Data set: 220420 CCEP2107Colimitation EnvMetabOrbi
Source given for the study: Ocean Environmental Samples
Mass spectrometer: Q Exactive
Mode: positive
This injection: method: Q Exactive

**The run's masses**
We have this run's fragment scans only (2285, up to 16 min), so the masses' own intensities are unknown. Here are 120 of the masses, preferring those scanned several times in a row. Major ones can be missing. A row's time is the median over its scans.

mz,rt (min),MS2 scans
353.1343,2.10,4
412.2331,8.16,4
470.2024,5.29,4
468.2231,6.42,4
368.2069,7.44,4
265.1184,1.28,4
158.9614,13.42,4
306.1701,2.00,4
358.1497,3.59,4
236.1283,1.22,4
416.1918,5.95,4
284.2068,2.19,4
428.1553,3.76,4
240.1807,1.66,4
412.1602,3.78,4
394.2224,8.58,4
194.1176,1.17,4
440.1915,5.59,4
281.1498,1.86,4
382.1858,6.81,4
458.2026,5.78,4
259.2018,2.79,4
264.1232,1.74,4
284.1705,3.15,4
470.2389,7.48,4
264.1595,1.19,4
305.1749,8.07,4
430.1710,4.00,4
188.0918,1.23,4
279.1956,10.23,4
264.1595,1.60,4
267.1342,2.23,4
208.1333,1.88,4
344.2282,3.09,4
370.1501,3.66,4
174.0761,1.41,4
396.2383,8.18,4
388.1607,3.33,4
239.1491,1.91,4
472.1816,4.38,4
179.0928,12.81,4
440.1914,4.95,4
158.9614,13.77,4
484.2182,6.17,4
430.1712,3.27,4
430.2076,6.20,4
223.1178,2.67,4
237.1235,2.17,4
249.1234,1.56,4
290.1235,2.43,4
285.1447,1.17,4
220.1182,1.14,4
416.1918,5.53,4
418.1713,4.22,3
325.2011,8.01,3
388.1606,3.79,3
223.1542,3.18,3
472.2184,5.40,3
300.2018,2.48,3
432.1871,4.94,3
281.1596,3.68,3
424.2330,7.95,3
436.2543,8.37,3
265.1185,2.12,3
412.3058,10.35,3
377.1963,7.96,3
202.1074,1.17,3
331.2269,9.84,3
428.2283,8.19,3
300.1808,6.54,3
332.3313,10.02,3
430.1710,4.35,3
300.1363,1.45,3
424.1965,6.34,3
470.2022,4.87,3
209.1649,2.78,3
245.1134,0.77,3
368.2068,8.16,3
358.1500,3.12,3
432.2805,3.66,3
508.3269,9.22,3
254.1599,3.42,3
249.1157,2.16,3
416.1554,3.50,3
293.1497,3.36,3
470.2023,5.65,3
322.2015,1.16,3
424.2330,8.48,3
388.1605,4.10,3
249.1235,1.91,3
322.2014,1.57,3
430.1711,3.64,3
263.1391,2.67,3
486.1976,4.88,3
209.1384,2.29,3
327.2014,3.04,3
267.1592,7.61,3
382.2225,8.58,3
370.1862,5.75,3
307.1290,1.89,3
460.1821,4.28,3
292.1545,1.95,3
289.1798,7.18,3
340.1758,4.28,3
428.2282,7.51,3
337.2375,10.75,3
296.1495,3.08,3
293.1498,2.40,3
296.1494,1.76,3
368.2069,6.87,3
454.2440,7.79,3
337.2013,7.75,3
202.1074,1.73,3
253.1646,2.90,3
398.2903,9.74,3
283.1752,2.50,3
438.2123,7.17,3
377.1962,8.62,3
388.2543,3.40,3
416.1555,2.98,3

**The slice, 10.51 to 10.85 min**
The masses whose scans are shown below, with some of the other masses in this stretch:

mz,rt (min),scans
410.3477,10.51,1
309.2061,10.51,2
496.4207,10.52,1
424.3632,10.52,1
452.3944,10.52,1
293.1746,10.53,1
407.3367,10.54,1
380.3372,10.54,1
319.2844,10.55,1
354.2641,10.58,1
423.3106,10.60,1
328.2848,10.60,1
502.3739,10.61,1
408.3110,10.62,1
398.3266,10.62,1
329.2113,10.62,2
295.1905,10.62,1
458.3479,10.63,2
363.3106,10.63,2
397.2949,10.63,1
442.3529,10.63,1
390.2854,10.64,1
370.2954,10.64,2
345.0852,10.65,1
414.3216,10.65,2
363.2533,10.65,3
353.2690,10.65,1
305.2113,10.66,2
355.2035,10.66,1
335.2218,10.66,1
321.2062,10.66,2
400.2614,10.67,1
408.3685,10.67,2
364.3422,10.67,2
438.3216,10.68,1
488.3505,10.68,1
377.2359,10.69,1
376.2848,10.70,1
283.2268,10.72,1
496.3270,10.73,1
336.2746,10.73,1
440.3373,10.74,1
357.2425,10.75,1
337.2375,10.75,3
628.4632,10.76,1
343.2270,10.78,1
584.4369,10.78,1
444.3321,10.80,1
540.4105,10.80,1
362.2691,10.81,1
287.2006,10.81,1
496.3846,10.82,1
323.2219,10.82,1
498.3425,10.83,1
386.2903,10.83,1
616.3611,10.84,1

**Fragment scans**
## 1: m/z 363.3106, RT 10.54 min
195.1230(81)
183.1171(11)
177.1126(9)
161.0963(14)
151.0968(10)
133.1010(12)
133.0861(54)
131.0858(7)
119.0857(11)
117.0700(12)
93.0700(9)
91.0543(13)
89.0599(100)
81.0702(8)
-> [M+H]+ of C20H42O5; probably 3,6,9,12-Tetraoxatetracosan-1-ol, CCCCCCCCCCCCOCCOCCOCCOCCO or a near isomer. Confidence 0.76.
Structure candidates for C20H42O5 [M+H]+, most likely first: 3,6,9,12-Tetraoxatetracosan-1-ol, CCCCCCCCCCCCOCCOCCOCCOCCO (0.22); not listed (0.78)
Annotated peaks: m/z 81.0702 C6H9+; m/z 91.0543 C7H7+; m/z 93.0700 C7H9+; m/z 117.0700 C9H9+; m/z 119.0857 C9H11+; m/z 131.0858 C10H11+; m/z 133.1010 C10H13+; m/z 151.0968 C6H15O4+; m/z 195.1230 C8H19O5+

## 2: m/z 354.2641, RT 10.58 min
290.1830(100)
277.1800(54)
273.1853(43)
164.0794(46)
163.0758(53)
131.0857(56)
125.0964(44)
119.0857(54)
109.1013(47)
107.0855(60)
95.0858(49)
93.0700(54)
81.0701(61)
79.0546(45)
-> Ion formula C20H36NO4+; adduct and structure open. Confidence 0.97.
Annotated peaks: m/z 79.0546 C6H7+; m/z 81.0701 C6H9+; m/z 93.0700 C7H9+; m/z 95.0858 C7H11+; m/z 107.0855 C8H11+; m/z 109.1013 C8H13+; m/z 119.0857 C9H11+; m/z 125.0964 C8H13O+; m/z 131.0857 C10H11+; m/z 163.0758 C10H11O2+; m/z 273.1853 C18H25O2+; m/z 277.1800 C17H25O3+

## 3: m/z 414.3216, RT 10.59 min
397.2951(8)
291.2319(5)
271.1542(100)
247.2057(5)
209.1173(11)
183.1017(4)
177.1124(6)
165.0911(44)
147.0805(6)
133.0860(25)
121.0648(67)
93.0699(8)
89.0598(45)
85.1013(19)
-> Ion C23H44NO5+, likely [M+NH4]+ of C23H40O5; structure open. Confidence 1.00.
Annotated peaks: m/z 85.1013 C6H13+; m/z 93.0699 C7H9+; m/z 121.0648 C8H9O+; m/z 147.0805 C10H11O+; m/z 165.0911 C10H13O2+; m/z 183.1017 C10H15O3+; m/z 209.1173 C12H17O3+; m/z 271.1542 C14H23O5+; m/z 397.2951 C23H41O5+ (NH3 lost)

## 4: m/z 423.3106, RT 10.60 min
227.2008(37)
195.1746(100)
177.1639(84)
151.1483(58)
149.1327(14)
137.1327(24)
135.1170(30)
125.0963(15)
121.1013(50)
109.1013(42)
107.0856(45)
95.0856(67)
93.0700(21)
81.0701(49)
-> Ion formula C25H43O5+; adduct and structure open. Confidence 0.99.
Annotated peaks: m/z 81.0701 C6H9+; m/z 93.0700 C7H9+; m/z 95.0856 C7H11+; m/z 107.0856 C8H11+; m/z 109.1013 C8H13+; m/z 121.1013 C9H13+; m/z 125.0963 C8H13O+; m/z 135.1170 C10H15+; m/z 137.1327 C10H17+; m/z 149.1327 C11H17+; m/z 151.1483 C11H19+; m/z 177.1639 C13H21+; m/z 195.1746 C13H23O+; m/z 227.2008 C14H27O2+

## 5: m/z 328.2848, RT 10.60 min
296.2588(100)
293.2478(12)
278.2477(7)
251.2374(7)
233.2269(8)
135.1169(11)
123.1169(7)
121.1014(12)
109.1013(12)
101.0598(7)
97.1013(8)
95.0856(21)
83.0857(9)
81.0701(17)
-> Ion C19H38NO3+, likely [M+H]+ of C19H37NO3; structure open. Confidence 0.75.
Annotated peaks: m/z 81.0701 C6H9+; m/z 83.0857 C6H11+; m/z 95.0856 C7H11+; m/z 97.1013 C7H13+; m/z 101.0598 C5H9O2+; m/z 109.1013 C8H13+; m/z 121.1014 C9H13+; m/z 123.1169 C9H15+; m/z 135.1169 C10H15+; m/z 233.2269 C17H29+; m/z 251.2374 C17H31O+ (C2H7NO2 lost); m/z 278.2477 C18H32NO+; m/z 293.2478 C19H33O2+ (H2O + NH3 lost); m/z 296.2588 C18H34NO2+ (CH4O lost)

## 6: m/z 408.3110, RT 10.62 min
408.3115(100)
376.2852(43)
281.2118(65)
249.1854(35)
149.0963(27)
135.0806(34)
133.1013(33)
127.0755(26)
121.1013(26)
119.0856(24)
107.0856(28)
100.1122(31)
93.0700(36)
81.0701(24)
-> Ion formula C24H42NO4+; adduct and structure open. Confidence 1.00.
Annotated peaks: m/z 81.0701 C6H9+; m/z 93.0700 C7H9+; m/z 100.1122 C6H14N+; m/z 107.0856 C8H11+; m/z 119.0856 C9H11+; m/z 121.1013 C9H13+; m/z 127.0755 C7H11O2+; m/z 133.1013 C10H13+; m/z 135.0806 C9H11O+; m/z 149.0963 C10H13O+; m/z 249.1854 C16H25O2+; m/z 281.2118 C17H29O3+; m/z 376.2852 C23H38NO3+ (CH4O lost); m/z 408.3115 C24H42NO4+ (precursor)

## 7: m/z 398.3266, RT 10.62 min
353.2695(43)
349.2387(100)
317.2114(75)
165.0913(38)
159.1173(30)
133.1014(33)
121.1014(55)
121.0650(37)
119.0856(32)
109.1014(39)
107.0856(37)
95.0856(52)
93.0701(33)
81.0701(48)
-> Ion C23H44NO4+, likely [M+NH4]+ of C23H40O4; structure open. Confidence 0.75.
Annotated peaks: m/z 81.0701 C6H9+; m/z 93.0701 C7H9+; m/z 95.0856 C7H11+; m/z 107.0856 C8H11+; m/z 109.1014 C8H13+; m/z 119.0856 C9H11+; m/z 121.0650 C8H9O+; m/z 121.1014 C9H13+; m/z 133.1014 C10H13+; m/z 159.1173 C12H15+; m/z 165.0913 C10H13O2+; m/z 353.2695 C21H37O4+ (C2H7N lost)

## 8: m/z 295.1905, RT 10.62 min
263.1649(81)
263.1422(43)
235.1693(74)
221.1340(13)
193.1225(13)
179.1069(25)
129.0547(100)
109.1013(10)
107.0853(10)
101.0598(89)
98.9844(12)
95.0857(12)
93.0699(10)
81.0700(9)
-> Ion C17H27O4+, likely [M+H]+ of C17H26O4; structure open. Confidence 0.93.
Annotated peaks: m/z 81.0700 C6H9+; m/z 93.0699 C7H9+; m/z 95.0857 C7H11+; m/z 101.0598 C5H9O2+; m/z 107.0853 C8H11+; m/z 109.1013 C8H13+; m/z 129.0547 C6H9O3+; m/z 179.1069 C11H15O2+; m/z 193.1225 C12H17O2+; m/z 235.1693 C15H23O2+ (C2H4O2 lost); m/z 263.1649 C16H23O3+ (CH4O lost)

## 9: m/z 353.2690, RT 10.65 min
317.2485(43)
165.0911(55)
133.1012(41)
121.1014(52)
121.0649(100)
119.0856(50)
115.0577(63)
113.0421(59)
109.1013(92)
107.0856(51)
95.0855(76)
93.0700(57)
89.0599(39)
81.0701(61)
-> Ion formula C21H37O4+; adduct and structure open. Confidence 1.00.
Annotated peaks: m/z 81.0701 C6H9+; m/z 93.0700 C7H9+; m/z 95.0855 C7H11+; m/z 107.0856 C8H11+; m/z 109.1013 C8H13+; m/z 119.0856 C9H11+; m/z 121.0649 C8H9O+; m/z 121.1014 C9H13+; m/z 133.1012 C10H13+; m/z 165.0911 C10H13O2+; m/z 317.2485 C21H33O2+ (2 H2O lost)

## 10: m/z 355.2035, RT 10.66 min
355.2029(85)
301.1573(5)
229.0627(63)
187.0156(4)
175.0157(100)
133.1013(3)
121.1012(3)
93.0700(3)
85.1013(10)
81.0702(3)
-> Ion C19H32O4P+, likely [M+H]+ of C19H31O4P; structure open. Confidence 0.92. Class: Organic phosphoric acids and derivatives.
Annotated peaks: m/z 85.1013 C6H13+; m/z 175.0157 C6H8O4P+; m/z 187.0156 C7H8O4P+; m/z 229.0627 C10H14O4P+; m/z 301.1573 C15H26O4P+ (C4H6 lost); m/z 355.2029 C19H32O4P+ (precursor)

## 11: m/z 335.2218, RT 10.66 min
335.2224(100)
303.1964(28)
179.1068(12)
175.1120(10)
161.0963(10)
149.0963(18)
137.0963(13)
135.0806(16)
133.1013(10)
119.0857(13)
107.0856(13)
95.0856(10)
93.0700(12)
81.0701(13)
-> Ion formula C20H31O4+; adduct and structure open. Confidence 1.00.
Annotated peaks: m/z 81.0701 C6H9+; m/z 93.0700 C7H9+; m/z 95.0856 C7H11+; m/z 107.0856 C8H11+; m/z 119.0857 C9H11+; m/z 133.1013 C10H13+; m/z 135.0806 C9H11O+; m/z 137.0963 C9H13O+; m/z 149.0963 C10H13O+; m/z 161.0963 C11H13O+; m/z 175.1120 C12H15O+; m/z 179.1068 C11H15O2+; m/z 303.1964 C19H27O3+ (CH4O lost); m/z 335.2224 C20H31O4+ (precursor)

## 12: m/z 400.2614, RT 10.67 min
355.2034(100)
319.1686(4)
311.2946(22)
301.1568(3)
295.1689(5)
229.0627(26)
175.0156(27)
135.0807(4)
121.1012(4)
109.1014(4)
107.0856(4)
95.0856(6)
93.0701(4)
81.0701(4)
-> Mass differences fit C2H7N to 355.2034. Ranked ion formulas (unconfirmed): C21H39NO4P+ 0.78. Under C21H39NO4P+: fragment formulas: 355.2034 C19H32O4P+, 229.0627 C10H14O4P+, 175.0156 C6H8O4P+, 95.0856 C7H11+, 93.0701 C7H9+. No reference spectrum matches.

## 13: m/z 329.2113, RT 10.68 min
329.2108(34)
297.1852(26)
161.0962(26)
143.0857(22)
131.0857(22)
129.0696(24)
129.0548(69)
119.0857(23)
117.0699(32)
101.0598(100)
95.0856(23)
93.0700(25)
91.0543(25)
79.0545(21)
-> Ion formula C21H29O3+; adduct and structure open. Confidence 1.00.
Annotated peaks: m/z 79.0545 C6H7+; m/z 91.0543 C7H7+; m/z 93.0700 C7H9+; m/z 95.0856 C7H11+; m/z 101.0598 C5H9O2+; m/z 117.0699 C9H9+; m/z 119.0857 C9H11+; m/z 129.0548 C6H9O3+; m/z 129.0696 C10H9+; m/z 131.0857 C10H11+; m/z 143.0857 C11H11+; m/z 161.0962 C11H13O+; m/z 297.1852 C20H25O2+ (CH4O lost); m/z 329.2108 C21H29O3+ (precursor)

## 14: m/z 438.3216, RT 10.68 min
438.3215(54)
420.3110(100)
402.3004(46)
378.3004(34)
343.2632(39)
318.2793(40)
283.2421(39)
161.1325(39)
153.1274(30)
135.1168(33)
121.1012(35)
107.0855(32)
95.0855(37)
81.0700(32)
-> Ion formula C25H44NO5+; adduct and structure open. Confidence 0.99.
Annotated peaks: m/z 81.0700 C6H9+; m/z 95.0855 C7H11+; m/z 107.0855 C8H11+; m/z 121.1012 C9H13+; m/z 135.1168 C10H15+; m/z 153.1274 C10H17O+; m/z 161.1325 C12H17+; m/z 318.2793 C21H36NO+; m/z 343.2632 C23H35O2+; m/z 378.3004 C23H40NO3+ (C2H4O2 lost); m/z 402.3004 C25H40NO3+ (2 H2O lost); m/z 420.3110 C25H42NO4+ (H2O lost); m/z 438.3215 C25H44NO5+ (precursor)

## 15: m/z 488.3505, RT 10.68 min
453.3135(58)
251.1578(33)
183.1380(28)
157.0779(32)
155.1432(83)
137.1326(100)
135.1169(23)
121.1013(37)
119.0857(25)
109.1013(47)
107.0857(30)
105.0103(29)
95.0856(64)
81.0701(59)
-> Mass differences fit H2O + NH3 to 453.3135. Small ions: 155.1432 C10H19O+, 137.1326 C10H17+, 135.1169 C10H15+, 121.1013 C9H13+, 119.0857 C9H11+, 109.1013 C8H13+, 107.0857 C8H11+, 95.0856 C7H11+, 81.0701 C6H9+. Ranked ion formulas (unconfirmed): C27H51ClNO4+ 0.46. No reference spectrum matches.

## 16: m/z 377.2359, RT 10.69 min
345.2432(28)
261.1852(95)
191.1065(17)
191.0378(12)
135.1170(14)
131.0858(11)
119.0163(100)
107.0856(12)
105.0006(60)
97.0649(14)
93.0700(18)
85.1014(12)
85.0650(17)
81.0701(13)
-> Ion C19H37O5S+, likely [M+H]+ of C19H36O5S; structure open. A better scan would help confirm this. Confidence 0.86.
Annotated peaks: m/z 81.0701 C6H9+; m/z 85.0650 C5H9O+; m/z 85.1014 C6H13+; m/z 93.0700 C7H9+; m/z 97.0649 C6H9O+; m/z 105.0006 C3H5O2S+; m/z 107.0856 C8H11+; m/z 119.0163 C4H7O2S+; m/z 131.0858 C10H11+; m/z 135.1170 C10H15+; m/z 191.0378 C7H11O4S+; m/z 191.1065 C12H15O2+; m/z 261.1852 C17H25O2+

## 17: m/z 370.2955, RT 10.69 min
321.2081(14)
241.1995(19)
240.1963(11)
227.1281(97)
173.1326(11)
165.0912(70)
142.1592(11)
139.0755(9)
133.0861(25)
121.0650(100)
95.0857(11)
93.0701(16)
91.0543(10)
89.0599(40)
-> Ion formula C21H40NO4+; adduct and structure open. Confidence 1.00. Class: Phenol ethers.
Annotated peaks: m/z 91.0543 C7H7+; m/z 93.0701 C7H9+; m/z 95.0857 C7H11+; m/z 121.0650 C8H9O+; m/z 139.0755 C8H11O2+; m/z 165.0912 C10H13O2+; m/z 173.1326 C13H17+; m/z 227.1281 C12H19O4+; m/z 240.1963 C14H26NO2+

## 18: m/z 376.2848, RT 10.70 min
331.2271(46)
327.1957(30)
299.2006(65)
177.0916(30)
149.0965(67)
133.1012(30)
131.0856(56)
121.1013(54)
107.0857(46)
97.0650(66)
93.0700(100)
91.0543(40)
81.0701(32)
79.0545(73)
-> Ion formula C23H38NO3+; adduct and structure open. Confidence 0.99.
Annotated peaks: m/z 79.0545 C6H7+; m/z 81.0701 C6H9+; m/z 91.0543 C7H7+; m/z 93.0700 C7H9+; m/z 97.0650 C6H9O+; m/z 107.0857 C8H11+; m/z 121.1013 C9H13+; m/z 131.0856 C10H11+; m/z 133.1012 C10H13+; m/z 149.0965 C10H13O+; m/z 177.0916 C11H13O2+; m/z 299.2006 C20H27O2+; m/z 331.2271 C21H31O3+ (C2H7N lost)

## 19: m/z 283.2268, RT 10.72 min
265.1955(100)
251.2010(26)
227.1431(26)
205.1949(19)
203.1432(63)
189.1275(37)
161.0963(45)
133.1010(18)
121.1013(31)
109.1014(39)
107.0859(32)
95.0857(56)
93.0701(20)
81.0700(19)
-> Best ion formula, uncertain: C17H31O3+. Confidence 0.77.
Annotated peaks: m/z 81.0700 C6H9+; m/z 93.0701 C7H9+; m/z 95.0857 C7H11+; m/z 107.0859 C8H11+; m/z 109.1014 C8H13+; m/z 121.1013 C9H13+; m/z 133.1010 C10H13+; m/z 203.1432 C14H19O+; m/z 205.1949 C15H25+ (C2H6O3 lost); m/z 251.2010 C16H27O2+ (CH4O lost)

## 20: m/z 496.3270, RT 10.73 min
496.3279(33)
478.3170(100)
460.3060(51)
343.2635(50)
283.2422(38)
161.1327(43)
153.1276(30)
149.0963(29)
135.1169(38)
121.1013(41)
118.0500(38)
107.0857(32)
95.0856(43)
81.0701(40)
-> Ion formula C27H46NO7+; adduct and structure open. Confidence 0.98.
Annotated peaks: m/z 81.0701 C6H9+; m/z 95.0856 C7H11+; m/z 107.0857 C8H11+; m/z 118.0500 C4H8NO3+; m/z 121.1013 C9H13+; m/z 135.1169 C10H15+; m/z 149.0963 C10H13O+; m/z 153.1276 C10H17O+; m/z 161.1327 C12H17+; m/z 283.2422 C21H31+; m/z 343.2635 C23H35O2+; m/z 460.3060 C27H42NO5+ (2 H2O lost); m/z 478.3170 C27H44NO6+ (H2O lost); m/z 496.3279 C27H46NO7+ (precursor)

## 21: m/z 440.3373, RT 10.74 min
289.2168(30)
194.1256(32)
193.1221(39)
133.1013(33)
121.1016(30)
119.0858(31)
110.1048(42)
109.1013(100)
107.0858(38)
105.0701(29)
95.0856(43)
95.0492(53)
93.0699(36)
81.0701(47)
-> Ion C25H46NO5+, likely [M+NH4]+ of C25H42O5; structure open. Confidence 0.95.
Annotated peaks: m/z 81.0701 C6H9+; m/z 93.0699 C7H9+; m/z 95.0492 C6H7O+; m/z 95.0856 C7H11+; m/z 105.0701 C8H9+; m/z 107.0858 C8H11+; m/z 109.1013 C8H13+; m/z 119.0858 C9H11+; m/z 121.1016 C9H13+; m/z 133.1013 C10H13+; m/z 193.1221 C12H17O2+

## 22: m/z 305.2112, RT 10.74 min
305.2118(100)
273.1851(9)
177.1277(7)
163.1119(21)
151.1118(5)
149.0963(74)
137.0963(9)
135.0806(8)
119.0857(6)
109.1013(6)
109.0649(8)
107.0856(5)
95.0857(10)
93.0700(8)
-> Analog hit: FA 18:3;O | [M+H-H2O]+ | delta +27.9949 | +CO. That gives C19H29O3+. The formula is firmer than the structure.
Annotated peaks: m/z 93.0700 C7H9+; m/z 95.0857 C7H11+; m/z 107.0856 C8H11+; m/z 109.0649 C7H9O+; m/z 109.1013 C8H13+; m/z 119.0857 C9H11+; m/z 135.0806 C9H11O+; m/z 137.0963 C9H13O+; m/z 149.0963 C10H13O+; m/z 151.1118 C10H15O+; m/z 163.1119 C11H15O+; m/z 177.1277 C12H17O+; m/z 305.2118 C19H29O3+ (precursor)

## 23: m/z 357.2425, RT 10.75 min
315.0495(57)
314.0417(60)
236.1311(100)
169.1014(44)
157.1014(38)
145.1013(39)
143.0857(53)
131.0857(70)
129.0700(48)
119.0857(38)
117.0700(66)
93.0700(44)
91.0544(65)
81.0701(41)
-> Best ion formula, uncertain: C23H33O3+. A better scan would help confirm this. Confidence 0.74.
Annotated peaks: m/z 81.0701 C6H9+; m/z 91.0544 C7H7+; m/z 93.0700 C7H9+; m/z 117.0700 C9H9+; m/z 119.0857 C9H11+; m/z 129.0700 C10H9+; m/z 131.0857 C10H11+; m/z 143.0857 C11H11+; m/z 145.1013 C11H13+; m/z 157.1014 C12H13+; m/z 169.1014 C13H13+

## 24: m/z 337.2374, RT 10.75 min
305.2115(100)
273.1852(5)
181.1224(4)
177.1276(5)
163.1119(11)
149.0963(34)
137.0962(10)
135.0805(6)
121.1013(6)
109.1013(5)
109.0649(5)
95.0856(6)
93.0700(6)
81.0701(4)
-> Ion formula C20H33O4+; adduct and structure open. Confidence 1.00.
Annotated peaks: m/z 81.0701 C6H9+; m/z 93.0700 C7H9+; m/z 95.0856 C7H11+; m/z 109.0649 C7H9O+; m/z 109.1013 C8H13+; m/z 121.1013 C9H13+; m/z 135.0805 C9H11O+; m/z 137.0962 C9H13O+; m/z 149.0963 C10H13O+; m/z 163.1119 C11H15O+; m/z 177.1276 C12H17O+; m/z 181.1224 C11H17O2+; m/z 273.1852 C18H25O2+; m/z 305.2115 C19H29O3+ (CH4O lost)

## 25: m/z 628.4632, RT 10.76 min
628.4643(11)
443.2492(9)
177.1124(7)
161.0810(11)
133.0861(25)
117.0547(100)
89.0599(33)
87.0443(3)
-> Tentatively CCCCCCCCCCCCOCCOCCOCCOCCOCCOCCOCCOCCOCC(=O)OC or a related isomer (C31H62O11, [M+NH4]+). Confidence 0.66.
Annotated peaks: m/z 89.0599 C4H9O2+; m/z 117.0547 C5H9O3+; m/z 133.0861 C6H13O3+; m/z 161.0810 C7H13O4+; m/z 177.1124 C8H17O4+; m/z 443.2492 C19H39O11+; m/z 628.4643 C31H66NO11+ (precursor)

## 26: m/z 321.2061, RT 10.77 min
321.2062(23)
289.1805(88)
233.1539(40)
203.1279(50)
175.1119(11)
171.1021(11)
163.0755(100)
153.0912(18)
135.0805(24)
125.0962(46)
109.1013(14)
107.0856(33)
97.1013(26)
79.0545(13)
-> Ion C19H29O4+, likely [M+H]+ of C19H28O4; structure open. Confidence 0.98.
Annotated peaks: m/z 79.0545 C6H7+; m/z 97.1013 C7H13+; m/z 107.0856 C8H11+; m/z 109.1013 C8H13+; m/z 125.0962 C8H13O+; m/z 135.0805 C9H11O+; m/z 153.0912 C9H13O2+; m/z 163.0755 C10H11O2+; m/z 171.1021 C9H15O3+; m/z 175.1119 C12H15O+; m/z 203.1279 C10H19O4+; m/z 233.1539 C15H21O2+ (C4H8O2 lost); m/z 289.1805 C18H25O3+ (CH4O lost); m/z 321.2062 C19H29O4+ (precursor)

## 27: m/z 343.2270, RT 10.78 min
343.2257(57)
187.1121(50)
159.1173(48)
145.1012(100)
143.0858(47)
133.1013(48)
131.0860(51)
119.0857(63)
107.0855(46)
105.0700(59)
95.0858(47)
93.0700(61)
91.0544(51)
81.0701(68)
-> Ion formula C22H31O3+; adduct and structure open. Confidence 1.00.
Annotated peaks: m/z 81.0701 C6H9+; m/z 91.0544 C7H7+; m/z 93.0700 C7H9+; m/z 95.0858 C7H11+; m/z 105.0700 C8H9+; m/z 107.0855 C8H11+; m/z 119.0857 C9H11+; m/z 131.0860 C10H11+; m/z 133.1013 C10H13+; m/z 143.0858 C11H11+; m/z 145.1012 C11H13+; m/z 159.1173 C12H15+; m/z 187.1121 C13H15O+; m/z 343.2257 C22H31O3+ (precursor)

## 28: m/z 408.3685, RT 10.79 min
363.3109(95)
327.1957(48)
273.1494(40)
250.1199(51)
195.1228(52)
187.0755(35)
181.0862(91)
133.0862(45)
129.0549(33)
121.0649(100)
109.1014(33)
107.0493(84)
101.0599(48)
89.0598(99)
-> Tentatively 2-[2-[2-(2-tetradecoxyethoxy)ethoxy]ethoxy]ethanol, CCCCCCCCCCCCCCOCCOCCOCCOCCO or a related isomer (C22H46O5, [M+NH4]+). Confidence 0.51.
Structure candidates for C22H46O5 [M+NH4]+, most likely first: 2-[2-[2-(2-tetradecoxyethoxy)ethoxy]ethoxy]ethanol, CCCCCCCCCCCCCCOCCOCCOCCOCCO (0.27); not listed (0.73)
Annotated peaks: m/z 101.0599 C5H9O2+; m/z 107.0493 C7H7O+; m/z 109.1014 C8H13+; m/z 121.0649 C8H9O+; m/z 129.0549 C6H9O3+; m/z 195.1228 C8H19O5+; m/z 363.3109 C20H43O5+ (C2H7N lost)

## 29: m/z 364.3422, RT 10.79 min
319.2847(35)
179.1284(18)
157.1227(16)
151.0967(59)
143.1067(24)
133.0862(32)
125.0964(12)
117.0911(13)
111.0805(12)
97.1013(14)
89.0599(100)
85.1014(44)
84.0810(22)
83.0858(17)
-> Best ion formula, uncertain: C20H46NO4+. Confidence 0.75.
Annotated peaks: m/z 83.0858 C6H11+; m/z 85.1014 C6H13+; m/z 97.1013 C7H13+; m/z 111.0805 C7H11O+; m/z 117.0911 C6H13O2+; m/z 125.0964 C8H13O+; m/z 143.1067 C8H15O2+; m/z 151.0967 C6H15O4+; m/z 157.1227 C9H17O2+; m/z 179.1284 C8H19O4+; m/z 319.2847 C18H39O4+ (C2H7N lost)

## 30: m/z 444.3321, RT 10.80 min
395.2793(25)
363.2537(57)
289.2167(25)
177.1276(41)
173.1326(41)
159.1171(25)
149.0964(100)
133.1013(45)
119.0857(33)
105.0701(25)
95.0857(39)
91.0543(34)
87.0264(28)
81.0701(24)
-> Ion C24H46NO6+, likely [M+NH4]+ of C24H42O6; structure open. Confidence 0.82.
Annotated peaks: m/z 81.0701 C6H9+; m/z 91.0543 C7H7+; m/z 95.0857 C7H11+; m/z 105.0701 C8H9+; m/z 119.0857 C9H11+; m/z 133.1013 C10H13+; m/z 149.0964 C10H13O+; m/z 159.1171 C12H15+; m/z 173.1326 C13H17+; m/z 177.1276 C12H17O+; m/z 363.2537 C22H35O4+; m/z 395.2793 C23H39O5+

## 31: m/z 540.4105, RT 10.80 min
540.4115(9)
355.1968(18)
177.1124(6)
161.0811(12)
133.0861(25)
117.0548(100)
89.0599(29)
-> [M+NH4]+ of C27H54O9; probably CCCCCCCCCCCCOCCOCCOCCOCCOCCOCCOCC(=O)OC or a near isomer. Confidence 0.75.
Annotated peaks: m/z 89.0599 C4H9O2+; m/z 117.0548 C5H9O3+; m/z 133.0861 C6H13O3+; m/z 161.0811 C7H13O4+; m/z 177.1124 C8H17O4+; m/z 355.1968 C15H31O9+; m/z 540.4115 C27H58NO9+ (precursor)

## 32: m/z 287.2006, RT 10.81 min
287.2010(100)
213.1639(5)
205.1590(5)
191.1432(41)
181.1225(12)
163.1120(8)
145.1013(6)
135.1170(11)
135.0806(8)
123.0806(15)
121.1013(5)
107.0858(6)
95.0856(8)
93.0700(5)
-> Ion formula C19H27O2+; adduct and structure open. Confidence 1.00.
Annotated peaks: m/z 93.0700 C7H9+; m/z 95.0856 C7H11+; m/z 107.0858 C8H11+; m/z 121.1013 C9H13+; m/z 123.0806 C8H11O+; m/z 135.0806 C9H11O+; m/z 135.1170 C10H15+; m/z 145.1013 C11H13+; m/z 163.1120 C11H15O+; m/z 181.1225 C11H17O2+; m/z 191.1432 C13H19O+ (C6H8O lost); m/z 205.1590 C14H21O+ (C5H6O lost); m/z 213.1639 C16H21+ (C3H6O2 lost); m/z 287.2010 C19H27O2+ (precursor)

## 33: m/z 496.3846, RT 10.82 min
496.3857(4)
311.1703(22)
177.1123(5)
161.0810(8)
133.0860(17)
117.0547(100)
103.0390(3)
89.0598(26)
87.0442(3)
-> [M+NH4]+ of C25H50O8; probably CCCCCCCCCCCCOCCOCCOCCOCCOCCOCC(=O)OC or a near isomer. Confidence 0.74.
Annotated peaks: m/z 89.0598 C4H9O2+; m/z 117.0547 C5H9O3+; m/z 133.0860 C6H13O3+; m/z 161.0810 C7H13O4+; m/z 177.1123 C8H17O4+; m/z 311.1703 C13H27O8+; m/z 496.3857 C25H54NO8+ (precursor)

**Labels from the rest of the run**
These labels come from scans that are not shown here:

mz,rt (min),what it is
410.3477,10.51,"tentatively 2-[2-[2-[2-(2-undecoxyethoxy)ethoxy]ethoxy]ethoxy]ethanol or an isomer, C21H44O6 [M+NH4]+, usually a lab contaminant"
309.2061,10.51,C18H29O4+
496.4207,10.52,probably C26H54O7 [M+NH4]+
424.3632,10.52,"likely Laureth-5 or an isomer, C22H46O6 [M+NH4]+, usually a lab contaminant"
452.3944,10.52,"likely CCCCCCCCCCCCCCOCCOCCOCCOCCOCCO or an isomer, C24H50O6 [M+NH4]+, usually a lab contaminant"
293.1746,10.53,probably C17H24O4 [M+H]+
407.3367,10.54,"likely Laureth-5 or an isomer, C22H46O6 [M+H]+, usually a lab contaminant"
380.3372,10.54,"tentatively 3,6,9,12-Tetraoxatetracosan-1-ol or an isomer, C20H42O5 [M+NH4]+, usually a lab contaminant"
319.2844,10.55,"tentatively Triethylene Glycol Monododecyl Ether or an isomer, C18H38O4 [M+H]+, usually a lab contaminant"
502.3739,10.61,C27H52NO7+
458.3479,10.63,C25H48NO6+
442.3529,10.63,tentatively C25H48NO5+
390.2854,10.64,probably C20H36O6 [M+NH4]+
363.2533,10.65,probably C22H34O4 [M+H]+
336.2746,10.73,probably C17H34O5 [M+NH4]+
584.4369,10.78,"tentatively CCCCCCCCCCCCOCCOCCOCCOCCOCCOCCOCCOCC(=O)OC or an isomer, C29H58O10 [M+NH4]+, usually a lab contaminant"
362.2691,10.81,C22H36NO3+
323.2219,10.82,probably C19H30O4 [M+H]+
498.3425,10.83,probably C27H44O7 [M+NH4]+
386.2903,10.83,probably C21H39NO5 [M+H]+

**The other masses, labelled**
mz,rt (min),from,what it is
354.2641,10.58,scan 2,C20H36NO4+
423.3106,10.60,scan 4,C25H43O5+
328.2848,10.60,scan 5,probably C19H37NO3 [M+H]+
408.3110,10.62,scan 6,C24H42NO4+
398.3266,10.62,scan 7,probably C23H40O4 [M+NH4]+
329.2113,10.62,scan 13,C21H29O3+
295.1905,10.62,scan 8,probably C17H26O4 [M+H]+
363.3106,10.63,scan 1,"likely 3,6,9,12-Tetraoxatetracosan-1-ol or an isomer, C20H42O5 [M+H]+, usually a lab contaminant"
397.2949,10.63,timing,probably [M+H]+ of the molecule that gives 414.3216 (C23H40O5)
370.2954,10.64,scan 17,C21H40NO4+
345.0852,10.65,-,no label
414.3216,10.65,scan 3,probably C23H40O5 [M+NH4]+
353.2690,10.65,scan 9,C21H37O4+
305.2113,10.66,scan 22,C19H29O3+
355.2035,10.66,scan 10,probably C19H31O4P [M+H]+
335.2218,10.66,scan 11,C20H31O4+
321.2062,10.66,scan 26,probably C19H28O4 [M+H]+
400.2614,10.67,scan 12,no label
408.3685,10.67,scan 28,"tentatively 2-[2-[2-(2-tetradecoxyethoxy)ethoxy]ethoxy]ethanol or an isomer, C22H46O5 [M+NH4]+, usually a lab contaminant"
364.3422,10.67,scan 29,tentatively C20H46NO4+
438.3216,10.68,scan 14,C25H44NO5+
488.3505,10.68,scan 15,no label
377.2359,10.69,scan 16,probably C19H36O5S [M+H]+
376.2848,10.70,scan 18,C23H38NO3+
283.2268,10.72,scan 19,tentatively C17H31O3+
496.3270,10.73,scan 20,C27H46NO7+
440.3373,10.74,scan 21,probably C25H42O5 [M+NH4]+
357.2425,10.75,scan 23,tentatively C23H33O3+
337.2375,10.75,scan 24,C20H33O4+
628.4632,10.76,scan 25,"tentatively CCCCCCCCCCCCOCCOCCOCCOCCOCCOCCOCCOCCOCC(=O)OC or an isomer, C31H62O11 [M+NH4]+, usually a lab contaminant"
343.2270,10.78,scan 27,C22H31O3+
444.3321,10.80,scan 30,probably C24H42O6 [M+NH4]+
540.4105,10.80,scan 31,"likely CCCCCCCCCCCCOCCOCCOCCOCCOCCOCCOCC(=O)OC or an isomer, C27H54O9 [M+NH4]+, usually a lab contaminant"
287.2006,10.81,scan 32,C19H27O2+
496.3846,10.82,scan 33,"likely CCCCCCCCCCCCOCCOCCOCCOCCOCCOCC(=O)OC or an isomer, C25H50O8 [M+NH4]+, usually a lab contaminant"
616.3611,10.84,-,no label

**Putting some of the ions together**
- At 10.65 min, 2 masses probably come from one molecule, C23H40O5: 414.3216 [M+NH4]+ and 397.2949 [M+H]+.